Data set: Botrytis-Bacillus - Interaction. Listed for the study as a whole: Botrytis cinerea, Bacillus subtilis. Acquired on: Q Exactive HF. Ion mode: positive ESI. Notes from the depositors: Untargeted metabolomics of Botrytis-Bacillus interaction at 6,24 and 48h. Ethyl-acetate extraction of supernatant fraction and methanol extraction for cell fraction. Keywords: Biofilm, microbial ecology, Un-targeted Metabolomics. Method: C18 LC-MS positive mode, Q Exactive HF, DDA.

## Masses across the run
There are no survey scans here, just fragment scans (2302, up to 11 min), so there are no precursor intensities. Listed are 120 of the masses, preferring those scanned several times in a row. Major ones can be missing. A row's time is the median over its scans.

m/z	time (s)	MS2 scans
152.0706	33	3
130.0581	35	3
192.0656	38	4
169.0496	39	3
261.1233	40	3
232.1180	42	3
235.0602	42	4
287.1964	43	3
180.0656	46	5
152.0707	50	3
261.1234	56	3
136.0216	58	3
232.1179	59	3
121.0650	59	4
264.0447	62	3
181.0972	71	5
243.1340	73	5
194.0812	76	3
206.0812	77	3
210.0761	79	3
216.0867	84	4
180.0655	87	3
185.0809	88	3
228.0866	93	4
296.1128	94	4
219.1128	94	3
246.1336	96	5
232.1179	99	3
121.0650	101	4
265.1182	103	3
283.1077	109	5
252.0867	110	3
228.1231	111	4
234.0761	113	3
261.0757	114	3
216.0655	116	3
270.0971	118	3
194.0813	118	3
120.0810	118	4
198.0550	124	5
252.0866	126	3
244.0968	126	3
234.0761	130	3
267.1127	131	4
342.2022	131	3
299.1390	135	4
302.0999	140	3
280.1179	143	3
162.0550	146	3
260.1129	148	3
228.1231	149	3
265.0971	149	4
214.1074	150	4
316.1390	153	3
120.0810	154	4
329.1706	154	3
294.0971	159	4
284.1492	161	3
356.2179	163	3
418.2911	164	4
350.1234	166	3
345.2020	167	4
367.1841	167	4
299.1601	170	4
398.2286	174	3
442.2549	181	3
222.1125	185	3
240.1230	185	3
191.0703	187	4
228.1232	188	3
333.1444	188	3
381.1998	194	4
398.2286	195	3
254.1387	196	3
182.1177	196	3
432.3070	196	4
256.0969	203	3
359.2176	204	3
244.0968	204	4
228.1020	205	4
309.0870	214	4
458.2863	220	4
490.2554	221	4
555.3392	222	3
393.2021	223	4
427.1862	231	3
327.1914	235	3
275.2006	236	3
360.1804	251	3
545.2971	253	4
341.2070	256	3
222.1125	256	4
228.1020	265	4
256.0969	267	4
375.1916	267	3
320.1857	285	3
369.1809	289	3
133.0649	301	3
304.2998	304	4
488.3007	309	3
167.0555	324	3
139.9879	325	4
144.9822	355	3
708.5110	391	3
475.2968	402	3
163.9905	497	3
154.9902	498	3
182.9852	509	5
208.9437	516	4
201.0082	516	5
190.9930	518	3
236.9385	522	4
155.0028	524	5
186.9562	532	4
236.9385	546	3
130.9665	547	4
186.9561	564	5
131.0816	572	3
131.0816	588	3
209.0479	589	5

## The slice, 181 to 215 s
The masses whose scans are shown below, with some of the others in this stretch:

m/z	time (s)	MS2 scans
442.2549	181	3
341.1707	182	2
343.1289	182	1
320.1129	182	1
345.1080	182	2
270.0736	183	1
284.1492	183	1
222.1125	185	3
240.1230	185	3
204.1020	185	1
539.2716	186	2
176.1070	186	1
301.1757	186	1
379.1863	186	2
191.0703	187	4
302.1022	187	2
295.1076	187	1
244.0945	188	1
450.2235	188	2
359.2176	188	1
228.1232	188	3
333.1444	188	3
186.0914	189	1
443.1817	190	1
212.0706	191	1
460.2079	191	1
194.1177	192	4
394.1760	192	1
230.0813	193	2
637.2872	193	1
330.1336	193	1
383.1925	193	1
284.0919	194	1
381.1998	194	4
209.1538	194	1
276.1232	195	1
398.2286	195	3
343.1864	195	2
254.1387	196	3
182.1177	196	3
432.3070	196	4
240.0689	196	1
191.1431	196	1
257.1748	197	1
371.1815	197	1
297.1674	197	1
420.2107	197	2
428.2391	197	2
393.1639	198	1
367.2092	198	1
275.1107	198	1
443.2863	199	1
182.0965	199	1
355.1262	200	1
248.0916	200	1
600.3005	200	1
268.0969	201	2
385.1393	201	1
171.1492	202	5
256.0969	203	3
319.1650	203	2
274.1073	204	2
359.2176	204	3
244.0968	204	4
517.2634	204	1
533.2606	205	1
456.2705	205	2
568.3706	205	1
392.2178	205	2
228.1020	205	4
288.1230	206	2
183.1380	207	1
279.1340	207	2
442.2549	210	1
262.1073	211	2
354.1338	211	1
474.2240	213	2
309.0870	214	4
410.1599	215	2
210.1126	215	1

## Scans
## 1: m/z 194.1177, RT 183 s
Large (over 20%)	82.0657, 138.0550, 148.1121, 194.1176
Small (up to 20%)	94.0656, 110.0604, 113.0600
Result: Composition C11H16NO2+; not identified further. Possibly formed in the source.
Peak formulas, by exact mass: 194.1176 = C11H16NO2+ (precursor) | 148.1121 = C10H14N+ | 138.0550 = C7H8NO2+ | 113.0600 = C6H9O2+ | 110.0604 = C6H8NO+ | 94.0656 = C6H8N+ | 82.0657 = C5H8N+

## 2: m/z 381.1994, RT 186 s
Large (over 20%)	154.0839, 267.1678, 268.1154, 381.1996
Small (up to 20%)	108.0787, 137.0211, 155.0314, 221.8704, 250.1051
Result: C17H30N2NaO6+; most likely C17H30N2O6 as [M+Na]+. No structure assigned. Class: Carboxylic acids and derivatives.
Ranked candidates for C17H30N2O6 [M+Na]+: CC(C)CC(NC(=O)C(CC(C)C)NC(=O)CCCC(=O)O)C(=O)O (in silico) 0.14 | CCC(C)C(NC(=O)C(CC(C)C)NC(=O)CCCC(=O)O)C(=O)O (in silico) 0.03 | not listed 0.83
Peak formulas, by exact mass: 381.1996 = C17H30N2NaO6+ (precursor) | 268.1154 = C11H19NNaO5+ | 267.1678 = C12H24N2NaO3+ | 250.1051 = C11H17NNaO4+ | 155.0314 = C5H8NaO4+ | 154.0839 = C6H13NNaO2+ | 137.0211 = C5H6NaO3+ | 108.0787 = C5H11NNa+

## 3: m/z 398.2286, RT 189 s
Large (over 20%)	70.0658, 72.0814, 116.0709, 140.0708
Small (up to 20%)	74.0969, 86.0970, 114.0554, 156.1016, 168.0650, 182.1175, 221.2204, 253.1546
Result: C19H32N3O6+; most likely C19H31N3O6 as [M+H]+. No structure assigned. Class: Carboxylic acids and derivatives.
Peak formulas, by exact mass: 253.1546 = C13H21N2O3+ | 182.1175 = C10H16NO2+ | 168.0650 = C8H10NO3+ | 156.1016 = C8H14NO2+ | 140.0708 = C7H10NO2+ | 116.0709 = C5H10NO2+ | 114.0554 = C5H8NO2+ | 86.0970 = C5H12N+ | 74.0969 = C4H12N+ | 72.0814 = C4H10N+ | 70.0658 = C4H8N+

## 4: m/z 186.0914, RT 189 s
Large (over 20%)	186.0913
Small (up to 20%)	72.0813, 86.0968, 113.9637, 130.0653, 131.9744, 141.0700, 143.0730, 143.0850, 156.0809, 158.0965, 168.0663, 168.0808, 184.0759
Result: Formula only (level 4): ion C12H12NO+; adduct uncertain.
Peak formulas, by exact mass: 186.0913 = C12H12NO+ (precursor) | 168.0808 = C12H10N+ | 158.0965 = C11H12N+ | 156.0809 = C11H10N+ | 143.0850 = C11H11+ | 143.0730 = C10H9N+• | 141.0700 = C11H9+ | 130.0653 = C9H8N+

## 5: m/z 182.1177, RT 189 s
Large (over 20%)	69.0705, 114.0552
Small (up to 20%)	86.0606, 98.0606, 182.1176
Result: Composition C10H16NO2+; not identified further.
Peak formulas, by exact mass: 182.1176 = C10H16NO2+ (precursor) | 114.0552 = C5H8NO2+ | 98.0606 = C5H8NO+ | 86.0606 = C4H8NO+ | 69.0705 = C5H9+

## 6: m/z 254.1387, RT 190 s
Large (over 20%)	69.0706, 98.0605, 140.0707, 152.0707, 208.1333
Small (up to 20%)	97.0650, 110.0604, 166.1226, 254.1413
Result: C13H20NO4+; most likely C13H19NO4 as [M+H]+. No structure assigned.
Peak formulas, by exact mass: 254.1413 = C13H20NO4+ (precursor) | 208.1333 = C12H18NO2+ | 166.1226 = C10H16NO+ | 152.0707 = C8H10NO2+ | 140.0707 = C7H10NO2+ | 110.0604 = C6H8NO+ | 98.0605 = C5H8NO+ | 97.0650 = C6H9O+ | 69.0706 = C5H9+

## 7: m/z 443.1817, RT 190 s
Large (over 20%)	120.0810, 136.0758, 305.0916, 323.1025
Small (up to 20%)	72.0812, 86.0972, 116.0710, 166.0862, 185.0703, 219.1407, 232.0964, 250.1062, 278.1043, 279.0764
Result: Tentative composition C23H27N2O7+.
Peak formulas, by exact mass: 323.1025 = C18H15N2O4+ | 279.0764 = C16H11N2O3+ | 166.0862 = C9H12NO2+ | 136.0758 = C8H10NO+ | 120.0810 = C8H10N+ | 116.0710 = C5H10NO2+ | 86.0972 = C5H12N+ | 72.0812 = C4H10N+

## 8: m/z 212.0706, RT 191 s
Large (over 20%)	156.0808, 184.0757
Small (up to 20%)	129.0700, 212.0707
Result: Precursor ion composition C13H10NO2+; no structure assigned.
Peak formulas, by exact mass: 212.0707 = C13H10NO2+ (precursor) | 184.0757 = C12H10NO+ | 156.0808 = C11H10N+ | 129.0700 = C10H9+

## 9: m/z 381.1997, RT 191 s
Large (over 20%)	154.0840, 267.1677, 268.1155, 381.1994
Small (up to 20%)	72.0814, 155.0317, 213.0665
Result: C17H30N2NaO6+; most likely C17H30N2O6 as [M+Na]+. No structure assigned. Class: Carboxylic acids and derivatives.
Ranked candidates for C17H30N2O6 [M+Na]+: CC(C)CC(NC(=O)C(CC(C)C)NC(=O)CCCC(=O)O)C(=O)O (in silico) 0.14 | CCC(C)C(NC(=O)C(CC(C)C)NC(=O)CCCC(=O)O)C(=O)O (in silico) 0.03 | not listed 0.83
Peak formulas, by exact mass: 381.1994 = C17H30N2NaO6+ (precursor) | 268.1155 = C11H19NNaO5+ | 267.1677 = C12H24N2NaO3+ | 155.0317 = C5H8NaO4+ | 154.0840 = C6H13NNaO2+ | 72.0814 = C4H10N+

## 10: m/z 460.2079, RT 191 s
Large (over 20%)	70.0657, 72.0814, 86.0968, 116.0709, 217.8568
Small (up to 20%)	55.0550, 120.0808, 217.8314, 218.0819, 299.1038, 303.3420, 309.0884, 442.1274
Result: By mass alone: 120.0808 C8H10N+, 116.0709 C5H10NO2+, 86.0968 C5H12N+, 72.0814 C4H10N+, 70.0657 C4H8N+. Tentative formulas, best first: C23H30N3O7+ 0.45. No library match.

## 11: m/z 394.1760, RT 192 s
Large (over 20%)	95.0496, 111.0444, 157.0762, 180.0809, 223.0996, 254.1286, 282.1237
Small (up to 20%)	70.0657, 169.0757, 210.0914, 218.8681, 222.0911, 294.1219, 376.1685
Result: C22H24N3O4+; most likely C22H23N3O4 as [M+H]+. No structure assigned.
Peak formulas, by exact mass: 282.1237 = C16H16N3O2+ | 254.1286 = C15H16N3O+ | 223.0996 = C15H13NO+• | 222.0911 = C15H12NO+ | 210.0914 = C14H12NO+ | 180.0809 = C13H10N+ | 169.0757 = C11H9N2+ | 157.0762 = C10H9N2+ | 111.0444 = C6H7O2+ | 95.0496 = C6H7O+ | 70.0657 = C4H8N+

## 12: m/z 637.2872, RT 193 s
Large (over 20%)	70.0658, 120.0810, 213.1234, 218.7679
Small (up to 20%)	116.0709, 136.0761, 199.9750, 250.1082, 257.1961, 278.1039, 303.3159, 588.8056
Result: By mass alone: 136.0761 C8H10NO+, 120.0810 C8H10N+, 116.0709 C5H10NO2+, 70.0658 C4H8N+. No confident formula. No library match.

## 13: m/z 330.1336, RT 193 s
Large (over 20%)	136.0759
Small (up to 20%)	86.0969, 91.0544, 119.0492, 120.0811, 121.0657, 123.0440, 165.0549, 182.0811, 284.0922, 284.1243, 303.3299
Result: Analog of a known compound (O=C(CCc1ccccc1)NC(Cc1ccc(O)cc1)C(=O)O); mass difference +15.9949, +O. So [M+H]+ of C18H19NO5. Most simply an extra oxygen (hydroxylated or oxidized form), position undetermined. The link is tentative.
Peak formulas, by exact mass: 182.0811 = C9H12NO3+ | 165.0549 = C9H9O3+ | 136.0759 = C8H10NO+ | 123.0440 = C7H7O2+ | 121.0657 = C8H9O+ | 119.0492 = C8H7O+ | 91.0544 = C7H7+

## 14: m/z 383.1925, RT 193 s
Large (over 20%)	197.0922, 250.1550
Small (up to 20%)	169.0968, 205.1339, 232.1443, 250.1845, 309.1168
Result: Tentative formulas, best first: C17H27N4O6+ 0.27. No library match.

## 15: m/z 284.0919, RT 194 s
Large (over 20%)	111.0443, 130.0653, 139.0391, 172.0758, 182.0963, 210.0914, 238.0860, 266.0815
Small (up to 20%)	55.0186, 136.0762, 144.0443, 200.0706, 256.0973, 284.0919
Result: C16H14NO4+; most likely C16H13NO4 as [M+H]+. No structure assigned. Class: Indoles and derivatives.
Peak formulas, by exact mass: 284.0919 = C16H14NO4+ (precursor) | 266.0815 = C16H12NO3+ | 256.0973 = C15H14NO3+ | 238.0860 = C15H12NO2+ | 210.0914 = C14H12NO+ | 200.0706 = C12H10NO2+ | 182.0963 = C13H12N+ | 172.0758 = C11H10NO+ | 144.0443 = C9H6NO+ | 139.0391 = C7H7O3+ | 136.0762 = C8H10NO+ | 130.0653 = C9H8N+ | 111.0443 = C6H7O2+ | 55.0186 = C3H3O+

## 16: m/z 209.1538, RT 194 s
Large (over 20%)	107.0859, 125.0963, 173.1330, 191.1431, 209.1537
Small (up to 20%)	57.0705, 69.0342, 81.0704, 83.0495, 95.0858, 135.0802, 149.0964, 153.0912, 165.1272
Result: Composition C13H21O2+; not identified further.
Ranked candidates for C13H20O2 [M+H]+: CC(=O)C=CC12OC1(C)CCCC2(C)C 0.19 | Theaspirone, CC1=CC(=O)CC(C)(C)C12CCC(C)O2 0.03 | not listed 0.78
Peak formulas, by exact mass: 209.1537 = C13H21O2+ (precursor) | 191.1431 = C13H19O+ | 173.1330 = C13H17+ | 165.1272 = C11H17O+ | 153.0912 = C9H13O2+ | 149.0964 = C10H13O+ | 135.0802 = C9H11O+ | 125.0963 = C8H13O+ | 107.0859 = C8H11+ | 95.0858 = C7H11+ | 83.0495 = C5H7O+ | 81.0704 = C6H9+ | 69.0342 = C4H5O+ | 57.0705 = C4H9+

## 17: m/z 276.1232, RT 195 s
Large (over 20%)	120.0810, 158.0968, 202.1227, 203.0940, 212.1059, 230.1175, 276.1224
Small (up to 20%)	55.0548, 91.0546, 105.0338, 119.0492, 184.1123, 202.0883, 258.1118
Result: Composition C15H18NO4+; not identified further. Class: Carboxylic acids and derivatives.
Peak formulas, by exact mass: 276.1224 = C15H18NO4+ (precursor) | 230.1175 = C14H16NO2+ | 203.0940 = C12H13NO2+• | 202.1227 = C13H16NO+ | 184.1123 = C13H14N+ | 158.0968 = C11H12N+ | 120.0810 = C8H10N+ | 119.0492 = C8H7O+ | 105.0338 = C7H5O+ | 91.0546 = C7H7+ | 55.0548 = C4H7+

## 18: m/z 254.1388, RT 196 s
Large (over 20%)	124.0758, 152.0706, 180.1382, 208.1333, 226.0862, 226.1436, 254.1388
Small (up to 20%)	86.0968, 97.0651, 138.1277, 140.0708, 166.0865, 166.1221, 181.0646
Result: Composition C13H20NO4+; not identified further.
Peak formulas, by exact mass: 254.1388 = C13H20NO4+ (precursor) | 226.1436 = C12H20NO3+ | 208.1333 = C12H18NO2+ | 180.1382 = C11H18NO+ | 166.1221 = C10H16NO+ | 166.0865 = C9H12NO2+ | 152.0706 = C8H10NO2+ | 140.0708 = C7H10NO2+ | 138.1277 = C9H16N+ | 124.0758 = C7H10NO+ | 97.0651 = C6H9O+ | 86.0968 = C5H12N+

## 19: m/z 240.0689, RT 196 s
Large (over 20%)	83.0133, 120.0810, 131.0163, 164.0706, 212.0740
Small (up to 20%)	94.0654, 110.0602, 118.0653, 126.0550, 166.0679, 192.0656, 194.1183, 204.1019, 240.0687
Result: Tentative composition C11H14NO3S+.
Ranked candidates for C11H13NO3S [M+H]+: CSCCC1C(=O)OCc2ccc(C=O)n21 0.10 | not listed 0.90
Peak formulas, by exact mass: 240.0687 = C11H14NO3S+ (precursor) | 212.0740 = C10H14NO2S+ | 192.0656 = C10H10NO3+ | 164.0706 = C9H10NO2+ | 131.0163 = C5H7O2S+ | 126.0550 = C6H8NO2+ | 120.0810 = C8H10N+ | 118.0653 = C8H8N+ | 110.0602 = C6H8NO+ | 94.0654 = C6H8N+ | 83.0133 = C4H3O2+

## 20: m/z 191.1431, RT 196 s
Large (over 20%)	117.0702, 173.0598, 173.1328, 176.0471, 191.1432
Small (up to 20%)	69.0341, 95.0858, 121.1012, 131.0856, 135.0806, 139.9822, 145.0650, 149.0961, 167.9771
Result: Composition C13H19O+; not identified further.
Ranked candidates for C13H18O [M+H]+: Damascenone, CC=CC(=O)C1=C(C)C=CCC1(C)C 0.27 | 4-[(E)-but-2-enylidene]-3,5,5-trimethylcyclohex-2-en-1-one, CC=CC=C1C(C)=CC(=O)CC1(C)C 0.14 | 4,8,8a-trimethyl-1,4a,5,6-tetrahydronaphthalen-2-one, CC1=CC(=O)CC2(C)C(C)=CCCC12 0.04 | not listed 0.55
Peak formulas, by exact mass: 191.1432 = C13H19O+ (precursor) | 173.1328 = C13H17+ | 149.0961 = C10H13O+ | 135.0806 = C9H11O+ | 131.0856 = C10H11+ | 121.1012 = C9H13+ | 117.0702 = C9H9+ | 95.0858 = C7H11+ | 69.0341 = C4H5O+

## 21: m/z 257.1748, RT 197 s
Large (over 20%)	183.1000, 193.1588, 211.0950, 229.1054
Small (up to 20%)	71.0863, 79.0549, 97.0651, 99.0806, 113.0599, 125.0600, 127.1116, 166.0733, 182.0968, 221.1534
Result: Tentative composition C14H25O4+.

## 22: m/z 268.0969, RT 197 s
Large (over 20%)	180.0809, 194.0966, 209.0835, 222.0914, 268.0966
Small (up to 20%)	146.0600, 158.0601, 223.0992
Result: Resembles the [M+H]+ spectrum of pranoprofen (CC(C(=O)O)c1ccc2c(c1)Cc1cccnc1O2, m/z 256.0968); the precursor differs by +C. So [M+H]+ of C16H13NO3. The link is tentative.
Peak formulas, by exact mass: 268.0966 = C16H14NO3+ (precursor) | 222.0914 = C15H12NO+ | 209.0835 = C14H11NO+• | 194.0966 = C14H12N+ | 180.0809 = C13H10N+

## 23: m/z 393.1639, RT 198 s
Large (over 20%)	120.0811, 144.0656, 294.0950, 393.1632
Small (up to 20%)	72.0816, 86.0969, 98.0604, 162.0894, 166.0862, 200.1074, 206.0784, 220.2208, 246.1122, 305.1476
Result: C17H26N2NaO7+; most likely C17H26N2O7 as [M+Na]+. No structure assigned. Class: Carboxylic acids and derivatives. This ion alone may not settle the call.
Peak formulas, by exact mass: 393.1632 = C17H26N2NaO7+ (precursor) | 305.1476 = C14H22N2NaO4+ | 294.0950 = C12H17NNaO6+ | 246.1122 = C14H16NO3+ | 206.0784 = C9H13NNaO3+ | 200.1074 = C13H14NO+ | 166.0862 = C9H12NO2+ | 162.0894 = C8H13NNaO+ | 144.0656 = C6H10NO3+ | 120.0811 = C8H10N+ | 98.0604 = C5H8NO+ | 86.0969 = C5H12N+ | 72.0816 = C4H10N+

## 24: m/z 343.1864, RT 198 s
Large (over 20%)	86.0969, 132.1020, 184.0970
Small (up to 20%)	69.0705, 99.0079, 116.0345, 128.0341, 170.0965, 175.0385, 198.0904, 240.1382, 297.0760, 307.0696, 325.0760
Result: C16H27N2O6+; most likely C16H26N2O6 as [M+H]+. No structure assigned. Class: Carboxylic acids and derivatives.
Peak formulas, by exact mass: 184.0970 = C9H14NO3+ | 175.0385 = C10H7O3+ | 170.0965 = C12H12N+ | 132.1020 = C6H14NO2+ | 128.0341 = C5H6NO3+ | 116.0345 = C4H6NO3+ | 99.0079 = C4H3O3+ | 86.0969 = C5H12N+ | 69.0705 = C5H9+

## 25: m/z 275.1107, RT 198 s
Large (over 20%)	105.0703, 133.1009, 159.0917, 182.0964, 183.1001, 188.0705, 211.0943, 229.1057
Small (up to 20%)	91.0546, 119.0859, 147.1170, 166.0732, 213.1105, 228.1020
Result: Tentative composition C15H16NO4+. The selected precursor is its M+1 isotope peak.

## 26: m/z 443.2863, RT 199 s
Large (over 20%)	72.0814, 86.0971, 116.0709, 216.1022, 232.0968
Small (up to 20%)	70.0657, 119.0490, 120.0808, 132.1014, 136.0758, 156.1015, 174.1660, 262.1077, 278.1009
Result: Tentative composition C21H39N4O6+. This spectrum alone may not be enough to confirm it.
Peak formulas, by exact mass: 232.0968 = C13H14NO3+ | 216.1022 = C13H14NO2+ | 156.1015 = C8H14NO2+ | 136.0758 = C8H10NO+ | 132.1014 = C6H14NO2+ | 120.0808 = C8H10N+ | 119.0490 = C8H7O+ | 116.0709 = C5H10NO2+ | 86.0971 = C5H12N+ | 72.0814 = C4H10N+ | 70.0657 = C4H8N+

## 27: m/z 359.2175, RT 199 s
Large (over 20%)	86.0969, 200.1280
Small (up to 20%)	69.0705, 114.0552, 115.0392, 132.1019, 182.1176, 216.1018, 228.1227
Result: C17H31N2O6+; most likely C17H30N2O6 as [M+H]+. No structure assigned. Class: Carboxylic acids and derivatives.
Ranked candidates for C17H30N2O6 [M+H]+: CCC(C)C(NC(=O)C(NC(=O)CCCC(=O)O)C(C)CC)C(=O)O (in silico) 0.12 | not listed 0.88
Peak formulas, by exact mass: 228.1227 = C11H18NO4+ | 200.1280 = C10H18NO3+ | 182.1176 = C10H16NO2+ | 132.1019 = C6H14NO2+ | 115.0392 = C5H7O3+ | 114.0552 = C5H8NO2+ | 86.0969 = C5H12N+ | 69.0705 = C5H9+

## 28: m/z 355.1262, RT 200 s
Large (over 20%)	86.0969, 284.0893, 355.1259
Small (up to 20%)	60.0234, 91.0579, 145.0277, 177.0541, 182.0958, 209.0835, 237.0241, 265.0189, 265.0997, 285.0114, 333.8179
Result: Composition C17H20N2NaO5+; not identified further. This ion alone may not settle the call.
Peak formulas, by exact mass: 355.1259 = C17H20N2NaO5+ (precursor) | 284.0893 = C14H15NNaO4+ | 177.0541 = C10H9O3+ | 86.0969 = C5H12N+

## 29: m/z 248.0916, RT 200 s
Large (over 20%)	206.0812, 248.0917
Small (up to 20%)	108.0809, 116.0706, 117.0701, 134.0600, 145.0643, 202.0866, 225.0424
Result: C13H14NO4+; most likely C13H13NO4 as [M+H]+. No structure assigned.
Peak formulas, by exact mass: 248.0917 = C13H14NO4+ (precursor) | 206.0812 = C11H12NO3+ | 202.0866 = C12H12NO2+ | 145.0643 = C10H9O+ | 134.0600 = C8H8NO+ | 117.0701 = C9H9+ | 116.0706 = C5H10NO2+ | 108.0809 = C7H10N+

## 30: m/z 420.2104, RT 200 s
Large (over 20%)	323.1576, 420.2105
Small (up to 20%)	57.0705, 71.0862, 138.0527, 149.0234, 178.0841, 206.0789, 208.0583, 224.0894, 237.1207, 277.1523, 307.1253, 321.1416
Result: Elutes with scan 3, and the two masses fit one molecule, C19H31N3O6, as [M+H]+ there and [M+Na]+ here. The ion is then C19H31N3NaO6+.
Peak formulas, by exact mass: 420.2105 = C19H31N3NaO6+ (precursor) | 323.1576 = C14H24N2NaO5+ | 277.1523 = C13H22N2NaO3+ | 237.1207 = C10H18N2NaO3+ | 224.0894 = C9H15NNaO4+ | 208.0583 = C8H11NNaO4+ | 206.0789 = C9H13NNaO3+ | 178.0841 = C8H13NNaO2+ | 149.0234 = C8H5O3+ | 138.0527 = C5H9NNaO2+ | 71.0862 = C5H11+ | 57.0705 = C4H9+

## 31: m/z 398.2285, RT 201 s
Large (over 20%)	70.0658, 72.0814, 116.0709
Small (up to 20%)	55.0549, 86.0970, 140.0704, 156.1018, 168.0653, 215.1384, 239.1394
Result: C19H32N3O6+; most likely C19H31N3O6 as [M+H]+. No structure assigned. Class: Carboxylic acids and derivatives.
Peak formulas, by exact mass: 239.1394 = C12H19N2O3+ | 168.0653 = C8H10NO3+ | 156.1018 = C8H14NO2+ | 140.0704 = C7H10NO2+ | 116.0709 = C5H10NO2+ | 86.0970 = C5H12N+ | 72.0814 = C4H10N+ | 70.0658 = C4H8N+ | 55.0549 = C4H7+

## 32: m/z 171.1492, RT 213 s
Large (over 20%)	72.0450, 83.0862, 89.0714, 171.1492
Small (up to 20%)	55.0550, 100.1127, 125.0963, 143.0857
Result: C9H19N2O+; most likely C9H18N2O as [M+H]+. No structure assigned.
Ranked candidates for C9H18N2O [M+H]+: 3-Cyclohexyl-1,1-dimethylurea, CN(C)C(=O)NC1CCCCC1 0.28 | not listed 0.72
Peak formulas, by exact mass: 171.1492 = C9H19N2O+ (precursor) | 125.0963 = C8H13O+ | 100.1127 = C6H14N+ | 89.0714 = C3H9N2O+ | 83.0862 = C6H11+ | 72.0450 = C3H6NO+ | 55.0550 = C4H7+

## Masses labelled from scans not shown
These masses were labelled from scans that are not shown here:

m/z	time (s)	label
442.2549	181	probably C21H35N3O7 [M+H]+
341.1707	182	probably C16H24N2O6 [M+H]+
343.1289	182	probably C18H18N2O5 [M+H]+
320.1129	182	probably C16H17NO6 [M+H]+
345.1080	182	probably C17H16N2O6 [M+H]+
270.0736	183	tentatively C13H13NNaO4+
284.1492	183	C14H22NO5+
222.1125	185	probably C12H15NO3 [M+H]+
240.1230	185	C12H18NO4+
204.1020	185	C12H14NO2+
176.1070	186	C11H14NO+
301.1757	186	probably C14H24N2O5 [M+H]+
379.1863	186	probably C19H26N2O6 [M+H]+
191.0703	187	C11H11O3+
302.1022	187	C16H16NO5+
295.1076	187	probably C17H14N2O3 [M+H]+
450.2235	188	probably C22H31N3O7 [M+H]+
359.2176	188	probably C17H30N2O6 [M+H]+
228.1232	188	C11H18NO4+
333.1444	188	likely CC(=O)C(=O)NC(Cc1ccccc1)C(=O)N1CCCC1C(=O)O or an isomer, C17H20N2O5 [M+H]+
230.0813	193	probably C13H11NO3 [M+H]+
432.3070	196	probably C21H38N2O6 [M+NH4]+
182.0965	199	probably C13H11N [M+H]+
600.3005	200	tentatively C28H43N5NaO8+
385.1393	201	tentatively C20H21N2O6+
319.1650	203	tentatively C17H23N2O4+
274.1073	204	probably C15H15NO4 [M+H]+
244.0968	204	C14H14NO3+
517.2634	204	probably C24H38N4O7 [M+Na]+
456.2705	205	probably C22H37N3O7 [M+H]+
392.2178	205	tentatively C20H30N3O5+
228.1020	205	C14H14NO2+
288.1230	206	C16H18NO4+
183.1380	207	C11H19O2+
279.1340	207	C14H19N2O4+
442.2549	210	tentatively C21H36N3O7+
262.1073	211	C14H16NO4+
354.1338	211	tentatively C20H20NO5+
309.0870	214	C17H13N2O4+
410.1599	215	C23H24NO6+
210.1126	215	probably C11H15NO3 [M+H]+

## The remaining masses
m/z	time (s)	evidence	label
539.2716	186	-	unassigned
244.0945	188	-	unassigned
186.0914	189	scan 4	C12H12NO+
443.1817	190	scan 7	tentatively C23H27N2O7+
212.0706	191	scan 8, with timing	probably [M+H-H2O]+ of the molecule that gives 230.0813 (C13H11NO3)
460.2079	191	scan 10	unassigned
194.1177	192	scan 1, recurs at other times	C11H16NO2+ (perhaps background, or a peak's tail)
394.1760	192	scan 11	probably C22H23N3O4 [M+H]+
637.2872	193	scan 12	unassigned
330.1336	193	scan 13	probably C18H19NO5 [M+H]+
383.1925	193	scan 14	unassigned
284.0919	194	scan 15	probably C16H13NO4 [M+H]+
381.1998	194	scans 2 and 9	probably C17H30N2O6 [M+Na]+
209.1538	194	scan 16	C13H21O2+
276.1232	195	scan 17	C15H18NO4+
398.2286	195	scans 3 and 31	probably C19H31N3O6 [M+H]+
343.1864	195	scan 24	probably C16H26N2O6 [M+H]+
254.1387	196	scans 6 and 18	probably C13H19NO4 [M+H]+
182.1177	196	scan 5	C10H16NO2+
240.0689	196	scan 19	tentatively C11H14NO3S+
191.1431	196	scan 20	C13H19O+
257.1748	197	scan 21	tentatively C14H25O4+
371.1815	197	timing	probably [M+H]+ of the molecule that gives 393.1639 (C17H26N2O7)
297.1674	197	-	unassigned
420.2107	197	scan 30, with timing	probably [M+Na]+ of the molecule that gives 398.2286 (C19H31N3O6)
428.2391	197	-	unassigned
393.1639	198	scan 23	probably C17H26N2O7 [M+Na]+
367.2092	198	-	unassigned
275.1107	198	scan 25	perhaps an isotope peak of C15H16NO4+
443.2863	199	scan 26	tentatively C21H39N4O6+
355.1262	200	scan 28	probably C17H20N2NaO5+
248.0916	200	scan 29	probably C13H13NO4 [M+H]+
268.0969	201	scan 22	probably C16H13NO3 [M+H]+
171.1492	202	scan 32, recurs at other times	probably C9H18N2O [M+H]+ (perhaps background, or a peak's tail)
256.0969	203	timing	probably [M+H-H2O]+ of the molecule that gives 274.1073 (C15H15NO4)
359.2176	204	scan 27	probably C17H30N2O6 [M+H]+
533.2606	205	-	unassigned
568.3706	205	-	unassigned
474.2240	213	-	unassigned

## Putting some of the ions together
- At 193 s, 2 masses probably come from one molecule, C13H11NO3: 230.0813 [M+H]+ and 212.0706 [M+H-H2O]+.
- At 195 s, 2 masses probably come from one molecule, C19H31N3O6: 398.2286 [M+H]+ and 420.2107 [M+Na]+.
- At 198 s, 2 masses probably come from one molecule, C17H26N2O7: 393.1639 [M+Na]+ and 371.1815 [M+H]+.
- At 204 s, 2 masses probably come from one molecule, C15H15NO4: 274.1073 [M+H]+ and 256.0969 [M+H-H2O]+.